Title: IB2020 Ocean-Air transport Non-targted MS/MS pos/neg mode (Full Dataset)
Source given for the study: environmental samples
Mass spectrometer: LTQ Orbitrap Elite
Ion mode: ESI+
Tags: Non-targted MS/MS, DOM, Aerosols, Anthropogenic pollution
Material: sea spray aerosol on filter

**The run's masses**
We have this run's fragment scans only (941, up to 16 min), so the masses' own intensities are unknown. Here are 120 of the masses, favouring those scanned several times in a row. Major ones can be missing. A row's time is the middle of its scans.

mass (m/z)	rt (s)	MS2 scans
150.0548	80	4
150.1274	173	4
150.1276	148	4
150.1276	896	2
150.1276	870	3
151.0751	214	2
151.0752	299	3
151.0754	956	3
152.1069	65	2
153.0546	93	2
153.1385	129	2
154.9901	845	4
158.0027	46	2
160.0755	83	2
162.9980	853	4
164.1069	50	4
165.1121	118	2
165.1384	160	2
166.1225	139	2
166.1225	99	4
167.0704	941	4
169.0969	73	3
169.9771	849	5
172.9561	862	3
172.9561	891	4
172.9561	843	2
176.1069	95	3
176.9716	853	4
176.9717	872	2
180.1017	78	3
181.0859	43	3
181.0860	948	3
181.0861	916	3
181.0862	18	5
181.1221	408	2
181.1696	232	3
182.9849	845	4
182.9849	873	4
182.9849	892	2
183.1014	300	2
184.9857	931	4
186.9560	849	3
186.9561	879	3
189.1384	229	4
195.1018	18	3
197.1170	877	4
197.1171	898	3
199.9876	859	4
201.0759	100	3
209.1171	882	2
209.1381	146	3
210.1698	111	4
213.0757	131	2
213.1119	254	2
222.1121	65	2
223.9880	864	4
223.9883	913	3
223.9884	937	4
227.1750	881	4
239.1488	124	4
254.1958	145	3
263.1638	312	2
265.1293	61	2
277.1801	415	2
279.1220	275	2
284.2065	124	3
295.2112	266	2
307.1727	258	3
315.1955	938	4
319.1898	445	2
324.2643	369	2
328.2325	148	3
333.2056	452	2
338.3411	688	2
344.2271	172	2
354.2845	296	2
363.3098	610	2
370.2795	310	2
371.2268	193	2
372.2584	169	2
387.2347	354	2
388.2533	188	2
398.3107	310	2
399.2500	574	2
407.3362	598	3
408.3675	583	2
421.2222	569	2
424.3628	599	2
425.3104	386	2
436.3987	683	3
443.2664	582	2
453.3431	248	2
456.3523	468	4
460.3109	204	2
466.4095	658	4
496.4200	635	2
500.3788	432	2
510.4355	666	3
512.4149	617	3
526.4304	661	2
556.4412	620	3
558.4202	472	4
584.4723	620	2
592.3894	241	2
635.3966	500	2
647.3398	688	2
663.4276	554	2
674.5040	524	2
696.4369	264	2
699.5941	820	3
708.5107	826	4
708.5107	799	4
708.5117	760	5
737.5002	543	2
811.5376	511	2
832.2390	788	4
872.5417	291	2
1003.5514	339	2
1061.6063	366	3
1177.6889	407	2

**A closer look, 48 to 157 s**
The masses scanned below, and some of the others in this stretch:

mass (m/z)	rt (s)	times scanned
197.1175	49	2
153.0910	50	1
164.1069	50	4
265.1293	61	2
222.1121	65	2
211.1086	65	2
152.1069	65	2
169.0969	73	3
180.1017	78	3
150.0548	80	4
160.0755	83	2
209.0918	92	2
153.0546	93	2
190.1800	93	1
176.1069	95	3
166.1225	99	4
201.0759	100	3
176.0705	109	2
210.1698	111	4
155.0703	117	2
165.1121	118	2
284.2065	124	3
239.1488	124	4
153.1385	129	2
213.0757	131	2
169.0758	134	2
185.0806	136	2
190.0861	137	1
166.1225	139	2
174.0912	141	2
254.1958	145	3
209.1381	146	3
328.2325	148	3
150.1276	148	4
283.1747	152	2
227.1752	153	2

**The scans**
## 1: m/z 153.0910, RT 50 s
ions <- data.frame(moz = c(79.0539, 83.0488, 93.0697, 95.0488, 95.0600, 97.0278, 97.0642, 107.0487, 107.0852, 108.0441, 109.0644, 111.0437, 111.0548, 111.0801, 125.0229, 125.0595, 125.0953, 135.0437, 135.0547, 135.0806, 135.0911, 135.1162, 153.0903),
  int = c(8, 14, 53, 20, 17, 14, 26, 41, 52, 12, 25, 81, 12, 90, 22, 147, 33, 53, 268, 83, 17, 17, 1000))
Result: Composition C9H13O2+; not identified further.
Annotated peaks: m/z 153.0903 C9H13O2+ precursor; m/z 135.0806 C9H11O+ (H2O lost); m/z 125.0953 C8H13O+ (CO lost); m/z 125.0595 C7H9O2+ (C2H4 lost); m/z 111.0801 C7H11O+ (C2H2O lost); m/z 111.0437 C6H7O2+ (C3H6 lost); m/z 109.0644 C7H9O+ (C2H4O lost); m/z 107.0852 C8H11+ (CH2O2 lost); m/z 107.0487 C7H7O+ (C2H6O lost); m/z 97.0642 C6H9O+ (C3H4O lost); m/z 97.0278 C5H5O2+ (C4H8 lost); m/z 95.0488 C6H7O+ (C3H6O lost); m/z 93.0697 C7H9+ (C2H4O2 lost); m/z 83.0488 C5H7O+ (C4H6O lost)

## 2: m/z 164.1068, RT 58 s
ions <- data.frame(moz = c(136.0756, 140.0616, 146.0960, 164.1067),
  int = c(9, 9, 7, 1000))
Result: Composition C10H14NO+; not identified further.
Annotated peaks: m/z 164.1067 C10H14NO+ precursor; m/z 146.0960 C10H12N+ (H2O lost); m/z 136.0756 C8H10NO+ (C2H4 lost)

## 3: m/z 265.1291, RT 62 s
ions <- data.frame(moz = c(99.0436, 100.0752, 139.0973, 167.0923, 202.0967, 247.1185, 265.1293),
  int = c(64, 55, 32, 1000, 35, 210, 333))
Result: C12H17N4O3+; most likely C12H16N4O3 as [M+H]+. No structure assigned.
Annotated peaks: m/z 265.1293 C12H17N4O3+ precursor; m/z 247.1185 C12H15N4O2+ (H2O lost); m/z 167.0923 C7H11N4O+ (C5H6O2 lost); m/z 100.0752 C5H10NO+; m/z 99.0436 C5H7O2+

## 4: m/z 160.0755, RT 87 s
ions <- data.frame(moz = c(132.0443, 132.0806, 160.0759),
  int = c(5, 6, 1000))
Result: C10H10NO+; most likely C10H9NO as [M+H]+. No structure assigned. A better scan would help confirm this.
Annotated peaks: m/z 160.0759 C10H10NO+ precursor; m/z 132.0806 C9H10N+ (CO lost); m/z 132.0443 C8H6NO+ (C2H4 lost)
Candidates for C10H9NO [M+H]+, with the chance of each: Echinopsine, Cn1ccc(=O)c2ccccc21 0.11; not listed 0.89

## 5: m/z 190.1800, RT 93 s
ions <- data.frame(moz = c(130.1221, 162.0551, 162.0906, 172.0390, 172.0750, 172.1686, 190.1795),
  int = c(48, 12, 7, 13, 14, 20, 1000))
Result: Tentative composition C10H24NO2+.
Annotated peaks: m/z 190.1795 C10H24NO2+ precursor; m/z 172.1686 C10H22NO+ (H2O lost); m/z 130.1221 C7H16NO+ (C3H8O lost)

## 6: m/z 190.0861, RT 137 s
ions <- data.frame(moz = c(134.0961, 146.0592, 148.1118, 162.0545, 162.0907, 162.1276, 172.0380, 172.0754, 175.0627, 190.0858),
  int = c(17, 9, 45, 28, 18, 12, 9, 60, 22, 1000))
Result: C11H12NO2+; most likely C11H11NO2 as [M+H]+. No structure assigned.
Annotated peaks: m/z 190.0858 C11H12NO2+ precursor; m/z 175.0627 C10H9NO2+•; m/z 172.0754 C11H10NO+ (H2O lost); m/z 162.0907 C10H12NO+ (CO lost); m/z 162.0545 C9H8NO2+ (C2H4 lost); m/z 146.0592 C9H8NO+ (C2H4O lost); m/z 134.0961 C9H12N+ (C2O2 lost)

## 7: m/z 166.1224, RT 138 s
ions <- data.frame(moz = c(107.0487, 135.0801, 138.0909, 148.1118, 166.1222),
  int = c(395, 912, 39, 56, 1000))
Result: Composition C10H16NO+; not identified further. Class: Benzene and substituted derivatives.
Annotated peaks: m/z 166.1222 C10H16NO+ precursor; m/z 148.1118 C10H14N+ (H2O lost); m/z 138.0909 C8H12NO+ (C2H4 lost); m/z 135.0801 C9H11O+ (CH5N lost); m/z 107.0487 C7H7O+ (C3H9N lost)

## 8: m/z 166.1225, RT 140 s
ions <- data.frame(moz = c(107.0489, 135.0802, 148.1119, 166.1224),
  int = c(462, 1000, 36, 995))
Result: Composition C10H16NO+; not identified further. Class: Benzene and substituted derivatives.
Annotated peaks: m/z 166.1224 C10H16NO+ precursor; m/z 135.0802 C9H11O+ (CH5N lost); m/z 107.0489 C7H7O+ (C3H9N lost)

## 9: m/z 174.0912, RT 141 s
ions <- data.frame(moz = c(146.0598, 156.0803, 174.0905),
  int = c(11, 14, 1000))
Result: C11H12NO+; most likely C11H11NO as [M+H]+. No structure assigned.
Annotated peaks: m/z 174.0905 C11H12NO+ precursor; m/z 156.0803 C11H10N+ (H2O lost); m/z 146.0598 C9H8NO+ (C2H4 lost)

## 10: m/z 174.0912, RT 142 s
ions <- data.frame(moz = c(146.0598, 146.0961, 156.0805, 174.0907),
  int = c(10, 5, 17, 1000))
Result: C11H12NO+; most likely C11H11NO as [M+H]+. No structure assigned.
Annotated peaks: m/z 174.0907 C11H12NO+ precursor; m/z 156.0805 C11H10N+ (H2O lost); m/z 146.0961 C10H12N+ (CO lost); m/z 146.0598 C9H8NO+ (C2H4 lost)

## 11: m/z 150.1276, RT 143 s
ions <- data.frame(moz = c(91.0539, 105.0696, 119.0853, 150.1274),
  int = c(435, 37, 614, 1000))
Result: Composition C10H16N+; not identified further. Class: Benzene and substituted derivatives.
Annotated peaks: m/z 150.1274 C10H16N+ precursor; m/z 119.0853 C9H11+ (CH5N lost); m/z 105.0696 C8H9+ (C2H7N lost); m/z 91.0539 C7H7+ (C3H9N lost)

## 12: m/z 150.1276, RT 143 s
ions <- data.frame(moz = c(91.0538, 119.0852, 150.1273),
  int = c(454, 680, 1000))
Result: Composition C10H16N+; not identified further. Class: Benzene and substituted derivatives.
Annotated peaks: m/z 150.1273 C10H16N+ precursor; m/z 119.0852 C9H11+ (CH5N lost); m/z 91.0538 C7H7+ (C3H9N lost)

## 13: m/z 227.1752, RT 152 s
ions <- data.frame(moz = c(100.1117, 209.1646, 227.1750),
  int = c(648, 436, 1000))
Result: Composition C12H23N2O2+; not identified further.
Annotated peaks: m/z 227.1750 C12H23N2O2+ precursor; m/z 209.1646 C12H21N2O+ (H2O lost); m/z 100.1117 C6H14N+

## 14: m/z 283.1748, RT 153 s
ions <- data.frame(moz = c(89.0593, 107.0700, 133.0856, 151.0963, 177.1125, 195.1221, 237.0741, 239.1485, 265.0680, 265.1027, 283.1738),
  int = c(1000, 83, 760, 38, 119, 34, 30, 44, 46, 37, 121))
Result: C12H26O7, seen as [M+H]+. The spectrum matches Hexaethylene glycol, OCCOCCOCCOCCOCCOCCO (MSI level 2). Class: Organic oxygen compounds / Organooxygen compounds.
Annotated peaks: m/z 283.1738 C12H27O7+ precursor; m/z 239.1485 C10H23O6+ (C2H4O lost); m/z 195.1221 C8H19O5+ (*OCCOCCOCCOCCO); m/z 177.1125 C8H17O4+ (*CCOCCOCCOCCO); m/z 151.0963 C6H15O4+ (*OCCOCCOCCO); m/z 133.0856 C6H13O3+ (*CCOCCOCCO); m/z 89.0593 C4H9O2+ (*CCOCCO)

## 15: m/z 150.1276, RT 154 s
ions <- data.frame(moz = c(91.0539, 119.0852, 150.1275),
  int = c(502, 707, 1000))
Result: Composition C10H16N+; not identified further. Class: Benzene and substituted derivatives.
Annotated peaks: m/z 150.1275 C10H16N+ precursor; m/z 119.0852 C9H11+ (CH5N lost); m/z 91.0539 C7H7+ (C3H9N lost)

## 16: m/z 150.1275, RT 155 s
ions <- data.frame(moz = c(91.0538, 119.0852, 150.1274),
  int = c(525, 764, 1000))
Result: Composition C10H16N+; not identified further. Class: Benzene and substituted derivatives.
Annotated peaks: m/z 150.1274 C10H16N+ precursor; m/z 119.0852 C9H11+ (CH5N lost); m/z 91.0538 C7H7+ (C3H9N lost)

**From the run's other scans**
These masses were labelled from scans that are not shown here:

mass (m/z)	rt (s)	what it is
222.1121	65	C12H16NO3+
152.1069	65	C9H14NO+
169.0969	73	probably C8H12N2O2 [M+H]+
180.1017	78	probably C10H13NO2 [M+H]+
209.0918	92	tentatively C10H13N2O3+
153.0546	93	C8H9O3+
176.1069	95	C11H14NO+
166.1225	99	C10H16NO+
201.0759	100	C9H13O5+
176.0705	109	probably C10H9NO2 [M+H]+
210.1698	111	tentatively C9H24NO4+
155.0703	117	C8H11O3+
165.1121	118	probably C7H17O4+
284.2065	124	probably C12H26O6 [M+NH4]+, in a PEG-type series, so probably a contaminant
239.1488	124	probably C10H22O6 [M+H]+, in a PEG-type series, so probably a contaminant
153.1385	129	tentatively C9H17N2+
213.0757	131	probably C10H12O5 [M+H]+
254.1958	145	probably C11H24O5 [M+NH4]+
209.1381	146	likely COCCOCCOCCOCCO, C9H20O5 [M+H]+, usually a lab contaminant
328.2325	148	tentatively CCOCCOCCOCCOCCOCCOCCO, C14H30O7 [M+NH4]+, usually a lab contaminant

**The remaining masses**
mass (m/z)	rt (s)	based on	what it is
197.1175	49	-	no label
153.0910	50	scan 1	C9H13O2+
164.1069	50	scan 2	C10H14NO+
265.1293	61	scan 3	probably C12H16N4O3 [M+H]+
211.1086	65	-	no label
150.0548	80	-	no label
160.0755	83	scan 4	probably C10H9NO [M+H]+
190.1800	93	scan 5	tentatively C10H24NO2+
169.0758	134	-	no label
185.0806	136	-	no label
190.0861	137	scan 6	probably C11H11NO2 [M+H]+
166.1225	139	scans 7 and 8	C10H16NO+
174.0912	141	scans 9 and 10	probably C11H11NO [M+H]+
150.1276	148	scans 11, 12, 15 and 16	C10H16N+
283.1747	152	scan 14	putatively Hexaethylene glycol, C12H26O7 [M+H]+, usually a lab contaminant
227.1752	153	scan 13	C12H23N2O2+